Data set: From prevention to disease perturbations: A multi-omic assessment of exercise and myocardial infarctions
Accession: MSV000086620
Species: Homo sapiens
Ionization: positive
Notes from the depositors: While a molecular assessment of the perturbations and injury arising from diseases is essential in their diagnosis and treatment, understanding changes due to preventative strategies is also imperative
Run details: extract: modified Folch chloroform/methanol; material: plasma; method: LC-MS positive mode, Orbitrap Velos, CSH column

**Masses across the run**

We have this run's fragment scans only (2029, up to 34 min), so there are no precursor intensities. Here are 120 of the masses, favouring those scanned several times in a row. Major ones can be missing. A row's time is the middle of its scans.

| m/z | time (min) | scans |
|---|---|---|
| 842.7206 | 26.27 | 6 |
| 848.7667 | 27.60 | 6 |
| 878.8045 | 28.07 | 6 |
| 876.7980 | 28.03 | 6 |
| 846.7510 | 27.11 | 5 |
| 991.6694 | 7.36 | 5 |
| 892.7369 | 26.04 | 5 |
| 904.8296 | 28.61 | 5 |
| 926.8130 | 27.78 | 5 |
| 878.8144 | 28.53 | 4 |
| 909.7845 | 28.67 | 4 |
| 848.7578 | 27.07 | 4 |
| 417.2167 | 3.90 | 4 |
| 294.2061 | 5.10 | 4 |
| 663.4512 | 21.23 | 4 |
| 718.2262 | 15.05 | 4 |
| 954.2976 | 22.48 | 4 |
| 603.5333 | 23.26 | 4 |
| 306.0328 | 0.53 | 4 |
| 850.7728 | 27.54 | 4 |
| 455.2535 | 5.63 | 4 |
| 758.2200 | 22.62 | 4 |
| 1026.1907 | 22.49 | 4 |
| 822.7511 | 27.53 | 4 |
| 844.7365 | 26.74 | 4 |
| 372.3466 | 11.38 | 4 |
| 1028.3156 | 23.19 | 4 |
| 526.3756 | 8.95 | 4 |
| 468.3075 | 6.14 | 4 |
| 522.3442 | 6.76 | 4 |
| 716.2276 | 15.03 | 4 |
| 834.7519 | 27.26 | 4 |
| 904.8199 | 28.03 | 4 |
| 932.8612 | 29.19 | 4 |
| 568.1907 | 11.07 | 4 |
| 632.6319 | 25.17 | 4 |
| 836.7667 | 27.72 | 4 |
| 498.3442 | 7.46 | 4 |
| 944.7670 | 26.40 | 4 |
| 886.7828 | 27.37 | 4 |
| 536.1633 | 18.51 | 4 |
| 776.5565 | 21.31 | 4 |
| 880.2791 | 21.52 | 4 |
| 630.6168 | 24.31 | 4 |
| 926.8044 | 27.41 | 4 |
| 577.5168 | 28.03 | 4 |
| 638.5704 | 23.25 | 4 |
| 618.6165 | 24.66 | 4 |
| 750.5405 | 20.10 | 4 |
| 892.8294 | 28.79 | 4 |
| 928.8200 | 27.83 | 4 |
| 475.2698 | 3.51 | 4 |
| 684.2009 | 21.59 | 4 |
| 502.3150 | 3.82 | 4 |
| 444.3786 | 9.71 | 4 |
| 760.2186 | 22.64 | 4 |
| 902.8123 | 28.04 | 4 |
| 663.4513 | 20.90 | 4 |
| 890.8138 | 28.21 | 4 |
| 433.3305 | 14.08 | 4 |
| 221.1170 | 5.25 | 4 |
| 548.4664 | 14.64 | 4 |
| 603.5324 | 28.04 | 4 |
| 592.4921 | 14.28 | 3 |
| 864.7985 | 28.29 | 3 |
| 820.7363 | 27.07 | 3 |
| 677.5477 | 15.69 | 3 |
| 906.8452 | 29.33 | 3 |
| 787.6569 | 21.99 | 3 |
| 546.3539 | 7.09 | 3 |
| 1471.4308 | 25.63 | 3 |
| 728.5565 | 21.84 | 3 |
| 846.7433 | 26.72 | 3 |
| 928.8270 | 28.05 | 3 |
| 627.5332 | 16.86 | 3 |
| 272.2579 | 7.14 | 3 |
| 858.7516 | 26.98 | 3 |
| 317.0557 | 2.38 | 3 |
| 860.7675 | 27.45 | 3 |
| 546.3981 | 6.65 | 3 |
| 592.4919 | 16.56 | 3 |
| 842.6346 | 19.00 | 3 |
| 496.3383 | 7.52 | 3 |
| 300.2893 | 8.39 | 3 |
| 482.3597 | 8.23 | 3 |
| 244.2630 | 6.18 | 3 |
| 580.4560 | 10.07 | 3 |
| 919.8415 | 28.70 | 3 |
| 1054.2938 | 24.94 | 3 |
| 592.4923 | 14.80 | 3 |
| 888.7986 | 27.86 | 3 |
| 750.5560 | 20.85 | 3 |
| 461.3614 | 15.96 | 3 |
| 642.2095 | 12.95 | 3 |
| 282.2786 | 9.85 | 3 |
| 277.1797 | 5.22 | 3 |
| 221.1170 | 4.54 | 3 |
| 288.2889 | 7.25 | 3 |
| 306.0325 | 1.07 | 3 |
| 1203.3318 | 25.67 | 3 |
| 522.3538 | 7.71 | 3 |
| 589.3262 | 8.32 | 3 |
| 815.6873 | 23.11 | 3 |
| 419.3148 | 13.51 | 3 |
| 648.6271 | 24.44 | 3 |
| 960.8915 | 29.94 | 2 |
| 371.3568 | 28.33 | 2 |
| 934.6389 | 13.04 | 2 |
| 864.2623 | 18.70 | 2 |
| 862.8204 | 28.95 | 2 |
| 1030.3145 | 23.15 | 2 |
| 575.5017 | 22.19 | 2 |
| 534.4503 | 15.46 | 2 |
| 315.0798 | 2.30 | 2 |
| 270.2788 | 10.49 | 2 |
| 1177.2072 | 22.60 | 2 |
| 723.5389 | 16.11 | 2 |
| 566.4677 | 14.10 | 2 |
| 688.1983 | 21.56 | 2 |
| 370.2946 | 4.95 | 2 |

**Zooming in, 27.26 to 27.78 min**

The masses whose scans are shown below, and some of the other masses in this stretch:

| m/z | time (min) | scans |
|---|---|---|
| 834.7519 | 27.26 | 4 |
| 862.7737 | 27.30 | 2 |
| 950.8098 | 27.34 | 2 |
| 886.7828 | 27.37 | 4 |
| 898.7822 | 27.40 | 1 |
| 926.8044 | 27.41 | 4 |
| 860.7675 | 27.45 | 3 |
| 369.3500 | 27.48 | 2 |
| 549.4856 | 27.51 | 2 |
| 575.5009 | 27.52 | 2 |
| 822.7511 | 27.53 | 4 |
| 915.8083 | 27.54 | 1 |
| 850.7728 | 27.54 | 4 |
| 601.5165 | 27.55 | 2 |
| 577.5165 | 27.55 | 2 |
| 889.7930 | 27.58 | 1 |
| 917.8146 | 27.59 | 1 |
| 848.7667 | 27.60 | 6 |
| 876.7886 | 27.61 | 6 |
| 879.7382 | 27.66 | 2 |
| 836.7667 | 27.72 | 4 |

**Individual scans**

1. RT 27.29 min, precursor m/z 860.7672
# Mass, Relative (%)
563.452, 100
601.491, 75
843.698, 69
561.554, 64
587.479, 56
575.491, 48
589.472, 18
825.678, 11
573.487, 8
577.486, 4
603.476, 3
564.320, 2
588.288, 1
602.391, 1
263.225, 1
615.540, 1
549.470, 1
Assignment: Tentative composition C54H102NO6+. Some main peaks are unassigned, so the spectrum may be mixed.

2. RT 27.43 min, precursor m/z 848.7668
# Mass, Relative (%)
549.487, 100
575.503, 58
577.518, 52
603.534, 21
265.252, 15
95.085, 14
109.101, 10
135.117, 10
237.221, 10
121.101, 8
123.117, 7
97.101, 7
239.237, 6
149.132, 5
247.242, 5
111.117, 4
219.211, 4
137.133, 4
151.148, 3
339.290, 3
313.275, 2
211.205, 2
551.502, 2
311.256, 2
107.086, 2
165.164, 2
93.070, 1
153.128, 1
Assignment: [M+NH4]+ of TG 50:2, C53H98O6 (rule-based lipid annotation).
Peak formulas, by exact mass: m/z 603.534 C39H71O4+; m/z 577.518 C37H69O4+; m/z 575.503 C37H67O4+; m/z 549.487 C35H65O4+; m/z 265.252 C18H33O+; m/z 247.242 C18H31+; m/z 239.237 C16H31O+; m/z 237.221 C16H29O+; m/z 149.132 C11H17+; m/z 135.117 C10H15+; m/z 123.117 C9H15+; m/z 121.101 C9H13+; m/z 109.101 C8H13+; m/z 97.101 C7H13+; m/z 95.085 C7H11+

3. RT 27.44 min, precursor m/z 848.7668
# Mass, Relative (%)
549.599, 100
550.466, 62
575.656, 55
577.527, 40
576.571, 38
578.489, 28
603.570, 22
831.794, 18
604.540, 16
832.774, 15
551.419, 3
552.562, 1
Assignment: Ion formula C53H102NO6+; adduct and structure open.

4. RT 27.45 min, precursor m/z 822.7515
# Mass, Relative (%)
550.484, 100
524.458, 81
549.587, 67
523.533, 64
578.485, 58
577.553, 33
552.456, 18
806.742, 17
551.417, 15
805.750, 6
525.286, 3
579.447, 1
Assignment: Tentative composition C51H100NO6+.

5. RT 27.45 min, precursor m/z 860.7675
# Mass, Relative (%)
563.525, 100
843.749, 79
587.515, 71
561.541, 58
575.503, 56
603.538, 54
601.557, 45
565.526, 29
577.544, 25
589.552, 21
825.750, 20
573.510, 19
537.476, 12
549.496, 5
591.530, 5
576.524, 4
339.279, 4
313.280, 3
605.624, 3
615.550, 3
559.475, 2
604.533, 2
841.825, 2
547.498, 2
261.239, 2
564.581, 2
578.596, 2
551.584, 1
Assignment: Ion formula C54H102NO6+; adduct and structure open.

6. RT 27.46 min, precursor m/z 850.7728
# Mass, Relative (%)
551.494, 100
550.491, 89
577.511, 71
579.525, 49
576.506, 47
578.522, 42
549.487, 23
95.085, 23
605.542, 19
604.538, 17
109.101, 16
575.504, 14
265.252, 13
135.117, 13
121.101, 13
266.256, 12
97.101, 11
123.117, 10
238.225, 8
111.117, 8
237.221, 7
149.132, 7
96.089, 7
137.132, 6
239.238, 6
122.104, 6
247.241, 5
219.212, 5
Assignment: Tentative composition C53H102NO6+. The selected precursor is its M+2 isotope peak.

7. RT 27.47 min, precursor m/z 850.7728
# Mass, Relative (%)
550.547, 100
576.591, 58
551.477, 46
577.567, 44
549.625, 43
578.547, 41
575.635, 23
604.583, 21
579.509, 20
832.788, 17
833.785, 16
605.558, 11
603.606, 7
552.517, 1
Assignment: Tentative composition C53H102NO6+. The selected precursor is its M+2 isotope peak.

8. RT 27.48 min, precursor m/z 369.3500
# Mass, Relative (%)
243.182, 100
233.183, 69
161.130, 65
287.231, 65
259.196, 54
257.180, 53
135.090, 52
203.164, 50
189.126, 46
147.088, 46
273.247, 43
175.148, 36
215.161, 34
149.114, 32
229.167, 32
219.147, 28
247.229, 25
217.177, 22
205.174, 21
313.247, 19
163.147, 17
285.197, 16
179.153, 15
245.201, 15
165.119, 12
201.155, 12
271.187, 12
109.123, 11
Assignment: Ion formula C27H45+; adduct and structure open. This scan alone may not settle the call. Some main peaks are unassigned, so the spectrum may be mixed.

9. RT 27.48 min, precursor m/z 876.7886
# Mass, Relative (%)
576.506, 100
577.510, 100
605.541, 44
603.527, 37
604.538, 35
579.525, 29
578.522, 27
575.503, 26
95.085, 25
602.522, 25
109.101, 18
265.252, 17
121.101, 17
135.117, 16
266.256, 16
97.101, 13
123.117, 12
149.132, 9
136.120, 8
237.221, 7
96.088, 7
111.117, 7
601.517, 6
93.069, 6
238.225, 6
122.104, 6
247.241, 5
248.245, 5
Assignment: Tentative composition C55H104NO6+. The selected precursor is its M+2 isotope peak.

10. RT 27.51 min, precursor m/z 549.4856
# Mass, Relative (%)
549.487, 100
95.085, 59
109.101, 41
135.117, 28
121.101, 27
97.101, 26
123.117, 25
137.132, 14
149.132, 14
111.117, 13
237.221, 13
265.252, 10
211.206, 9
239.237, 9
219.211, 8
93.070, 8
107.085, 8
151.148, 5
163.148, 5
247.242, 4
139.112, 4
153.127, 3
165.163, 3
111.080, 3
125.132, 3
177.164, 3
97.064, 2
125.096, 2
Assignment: Ion formula C35H65O4+; adduct and structure open. Class: Glycerolipids.
Peak formulas, by exact mass: m/z 549.487 C35H65O4+ (precursor); m/z 265.252 C18H33O+; m/z 247.242 C18H31+; m/z 239.237 C16H31O+; m/z 237.221 C16H29O+; m/z 219.211 C16H27+; m/z 211.206 C14H27O+; m/z 177.164 C13H21+; m/z 165.163 C12H21+; m/z 163.148 C12H19+; m/z 153.127 C10H17O+; m/z 151.148 C11H19+; m/z 149.132 C11H17+; m/z 139.112 C9H15O+; m/z 137.132 C10H17+; m/z 135.117 C10H15+; m/z 125.132 C9H17+; m/z 123.117 C9H15+; m/z 121.101 C9H13+; m/z 111.117 C8H15+; m/z 111.080 C7H11O+; m/z 109.101 C8H13+; m/z 107.085 C8H11+; m/z 97.101 C7H13+; m/z 95.085 C7H11+; m/z 93.070 C7H9+

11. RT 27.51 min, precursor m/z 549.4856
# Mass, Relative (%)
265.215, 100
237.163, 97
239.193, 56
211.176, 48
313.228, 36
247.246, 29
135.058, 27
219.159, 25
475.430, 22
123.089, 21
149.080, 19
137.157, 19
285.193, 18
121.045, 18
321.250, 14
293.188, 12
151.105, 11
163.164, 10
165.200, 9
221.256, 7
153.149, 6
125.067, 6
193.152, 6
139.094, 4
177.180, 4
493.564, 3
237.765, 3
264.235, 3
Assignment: Tentative composition C35H65O4+.

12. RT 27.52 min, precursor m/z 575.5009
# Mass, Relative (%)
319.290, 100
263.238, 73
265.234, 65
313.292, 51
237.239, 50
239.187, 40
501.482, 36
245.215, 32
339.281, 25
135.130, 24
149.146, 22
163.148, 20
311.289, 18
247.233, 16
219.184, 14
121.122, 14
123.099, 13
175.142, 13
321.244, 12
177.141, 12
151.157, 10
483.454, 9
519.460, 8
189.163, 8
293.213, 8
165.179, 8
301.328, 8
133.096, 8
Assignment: Tentative composition C37H67O4+. Some main peaks are unassigned, so the spectrum may be mixed.

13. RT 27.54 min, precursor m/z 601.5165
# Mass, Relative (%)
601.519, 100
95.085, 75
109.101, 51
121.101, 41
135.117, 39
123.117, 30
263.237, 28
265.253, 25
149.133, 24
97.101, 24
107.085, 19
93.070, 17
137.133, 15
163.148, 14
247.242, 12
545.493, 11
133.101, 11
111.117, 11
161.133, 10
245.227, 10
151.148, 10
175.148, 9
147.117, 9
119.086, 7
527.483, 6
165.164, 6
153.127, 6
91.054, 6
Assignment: Tentative composition C39H69O4+.
Peak formulas, by exact mass: m/z 601.519 C39H69O4+ (precursor); m/z 545.493 C36H65O3+ (C3H4O lost); m/z 527.483 C36H63O2+ (C3H6O2 lost); m/z 265.253 C18H33O+; m/z 263.237 C18H31O+; m/z 247.242 C18H31+; m/z 245.227 C18H29+; m/z 175.148 C13H19+; m/z 165.164 C12H21+; m/z 163.148 C12H19+; m/z 161.133 C12H17+; m/z 153.127 C10H17O+; m/z 151.148 C11H19+; m/z 149.133 C11H17+; m/z 147.117 C11H15+; m/z 137.133 C10H17+; m/z 135.117 C10H15+; m/z 133.101 C10H13+; m/z 123.117 C9H15+; m/z 121.101 C9H13+; m/z 119.086 C9H11+; m/z 111.117 C8H15+; m/z 109.101 C8H13+; m/z 107.085 C8H11+; m/z 97.101 C7H13+; m/z 95.085 C7H11+; m/z 93.070 C7H9+; m/z 91.054 C7H7+

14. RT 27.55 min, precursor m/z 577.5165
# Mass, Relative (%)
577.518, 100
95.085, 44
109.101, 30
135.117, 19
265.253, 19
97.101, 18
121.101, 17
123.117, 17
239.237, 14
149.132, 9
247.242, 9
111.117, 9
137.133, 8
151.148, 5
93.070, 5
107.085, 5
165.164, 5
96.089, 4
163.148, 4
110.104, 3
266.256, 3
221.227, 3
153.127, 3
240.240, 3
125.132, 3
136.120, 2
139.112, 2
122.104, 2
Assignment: Ion formula C37H69O4+; adduct and structure open. Class: Glycerolipids.
Peak formulas, by exact mass: m/z 577.518 C37H69O4+ (precursor); m/z 265.253 C18H33O+; m/z 247.242 C18H31+; m/z 239.237 C16H31O+; m/z 221.227 C16H29+; m/z 165.164 C12H21+; m/z 163.148 C12H19+; m/z 153.127 C10H17O+; m/z 151.148 C11H19+; m/z 149.132 C11H17+; m/z 139.112 C9H15O+; m/z 137.133 C10H17+; m/z 135.117 C10H15+; m/z 125.132 C9H17+; m/z 123.117 C9H15+; m/z 121.101 C9H13+; m/z 111.117 C8H15+; m/z 109.101 C8H13+; m/z 107.085 C8H11+; m/z 97.101 C7H13+; m/z 95.085 C7H11+; m/z 93.070 C7H9+

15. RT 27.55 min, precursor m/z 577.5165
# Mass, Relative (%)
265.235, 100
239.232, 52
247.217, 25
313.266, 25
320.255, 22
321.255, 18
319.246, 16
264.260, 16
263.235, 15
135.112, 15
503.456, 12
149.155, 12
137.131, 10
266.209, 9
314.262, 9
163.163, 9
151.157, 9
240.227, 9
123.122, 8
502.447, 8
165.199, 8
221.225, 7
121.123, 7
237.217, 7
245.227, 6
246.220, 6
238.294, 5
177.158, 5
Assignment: Ion formula C37H69O4+; adduct and structure open. This scan alone may not settle the call. Some main peaks are unassigned, so the spectrum may be mixed.

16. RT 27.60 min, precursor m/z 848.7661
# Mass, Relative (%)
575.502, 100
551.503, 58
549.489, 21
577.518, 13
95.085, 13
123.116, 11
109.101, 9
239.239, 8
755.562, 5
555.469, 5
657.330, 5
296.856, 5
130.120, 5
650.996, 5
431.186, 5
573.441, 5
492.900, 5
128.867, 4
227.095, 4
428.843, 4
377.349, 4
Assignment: [M+NH4]+ of TG 50:2, C53H98O6 (rule-based lipid annotation).
Peak formulas, by exact mass: m/z 577.518 C37H69O4+; m/z 575.502 C37H67O4+; m/z 551.503 C35H67O4+; m/z 549.489 C35H65O4+; m/z 123.116 C9H15+; m/z 109.101 C8H13+; m/z 95.085 C7H11+

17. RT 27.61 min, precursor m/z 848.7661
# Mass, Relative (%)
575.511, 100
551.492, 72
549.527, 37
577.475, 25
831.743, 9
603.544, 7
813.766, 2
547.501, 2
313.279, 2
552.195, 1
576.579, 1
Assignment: Ion formula C53H102NO6+; adduct and structure open. Class: Glycerolipids.
Peak formulas, by exact mass: m/z 831.743 C53H99O6+ (NH3 lost)

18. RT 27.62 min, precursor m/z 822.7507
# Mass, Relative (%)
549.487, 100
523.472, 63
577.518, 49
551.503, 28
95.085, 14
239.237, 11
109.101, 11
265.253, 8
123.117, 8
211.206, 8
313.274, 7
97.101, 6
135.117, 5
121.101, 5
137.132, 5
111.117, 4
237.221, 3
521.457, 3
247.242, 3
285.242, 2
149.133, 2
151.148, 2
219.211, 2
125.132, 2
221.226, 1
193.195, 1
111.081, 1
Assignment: Lipid: TG 48:1 (C51H96O6, [M+NH4]+).
Peak formulas, by exact mass: m/z 577.518 C37H69O4+; m/z 551.503 C35H67O4+; m/z 549.487 C35H65O4+; m/z 523.472 C33H63O4+; m/z 313.274 C19H37O3+; m/z 265.253 C18H33O+; m/z 239.237 C16H31O+; m/z 211.206 C14H27O+; m/z 137.132 C10H17+; m/z 135.117 C10H15+; m/z 123.117 C9H15+; m/z 121.101 C9H13+; m/z 109.101 C8H13+; m/z 97.101 C7H13+; m/z 95.085 C7H11+

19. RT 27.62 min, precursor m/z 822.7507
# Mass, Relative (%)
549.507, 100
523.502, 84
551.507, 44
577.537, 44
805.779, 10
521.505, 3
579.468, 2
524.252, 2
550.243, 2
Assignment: Tentative composition C51H100NO6+. This scan alone may not settle the call.

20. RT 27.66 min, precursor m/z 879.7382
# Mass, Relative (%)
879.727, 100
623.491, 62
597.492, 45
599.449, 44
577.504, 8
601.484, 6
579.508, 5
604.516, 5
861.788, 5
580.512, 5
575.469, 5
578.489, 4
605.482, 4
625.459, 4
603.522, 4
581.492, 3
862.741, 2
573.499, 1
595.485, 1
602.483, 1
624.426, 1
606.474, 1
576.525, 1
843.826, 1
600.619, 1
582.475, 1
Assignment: Ion formula C55H100NaO6+; adduct and structure open. This scan alone may not settle the call.

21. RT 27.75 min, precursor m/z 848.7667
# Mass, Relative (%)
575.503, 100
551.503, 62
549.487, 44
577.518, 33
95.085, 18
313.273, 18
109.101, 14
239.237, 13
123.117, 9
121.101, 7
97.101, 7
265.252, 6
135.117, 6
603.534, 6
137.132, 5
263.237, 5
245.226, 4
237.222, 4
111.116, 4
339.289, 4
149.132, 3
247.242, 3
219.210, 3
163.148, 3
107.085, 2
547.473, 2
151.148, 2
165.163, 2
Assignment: [M+NH4]+ of TG 50:2, C53H98O6 (rule-based lipid annotation).
Peak formulas, by exact mass: m/z 603.534 C39H71O4+; m/z 577.518 C37H69O4+; m/z 575.503 C37H67O4+; m/z 551.503 C35H67O4+; m/z 549.487 C35H65O4+; m/z 313.273 C19H37O3+; m/z 265.252 C18H33O+; m/z 263.237 C18H31O+; m/z 245.226 C18H29+; m/z 239.237 C16H31O+; m/z 137.132 C10H17+; m/z 135.117 C10H15+; m/z 123.117 C9H15+; m/z 121.101 C9H13+; m/z 109.101 C8H13+; m/z 97.101 C7H13+; m/z 95.085 C7H11+

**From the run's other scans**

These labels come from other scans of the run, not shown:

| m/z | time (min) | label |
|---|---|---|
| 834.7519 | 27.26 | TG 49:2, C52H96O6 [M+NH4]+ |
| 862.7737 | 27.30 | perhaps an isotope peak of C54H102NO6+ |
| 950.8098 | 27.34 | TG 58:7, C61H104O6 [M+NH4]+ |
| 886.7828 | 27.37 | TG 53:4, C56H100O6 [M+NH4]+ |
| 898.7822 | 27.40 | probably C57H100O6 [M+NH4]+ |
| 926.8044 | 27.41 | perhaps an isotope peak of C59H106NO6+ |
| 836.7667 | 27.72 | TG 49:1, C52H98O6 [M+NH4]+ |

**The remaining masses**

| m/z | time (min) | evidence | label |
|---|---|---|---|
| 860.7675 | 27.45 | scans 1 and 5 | tentatively C54H102NO6+ (the spectrum may be mixed) |
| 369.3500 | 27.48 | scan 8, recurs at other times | probably C27H45+ (the spectrum may be mixed) (perhaps background, or a peak's tail) |
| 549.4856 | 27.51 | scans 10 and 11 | C35H65O4+ |
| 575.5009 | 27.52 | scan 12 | tentatively C37H67O4+ (the spectrum may be mixed) |
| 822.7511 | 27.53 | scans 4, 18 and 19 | TG 48:1, C51H96O6 [M+NH4]+ |
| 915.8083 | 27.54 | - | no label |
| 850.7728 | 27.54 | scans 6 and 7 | perhaps an isotope peak of C53H102NO6+ |
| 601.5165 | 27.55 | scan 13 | tentatively C39H69O4+ |
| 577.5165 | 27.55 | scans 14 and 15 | C37H69O4+ |
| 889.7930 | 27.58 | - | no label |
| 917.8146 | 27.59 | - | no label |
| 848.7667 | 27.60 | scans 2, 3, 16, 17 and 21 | TG 50:2, C53H98O6 [M+NH4]+ |
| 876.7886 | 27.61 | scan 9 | perhaps an isotope peak of C55H104NO6+ |
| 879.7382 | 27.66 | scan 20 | probably C55H100NaO6+ |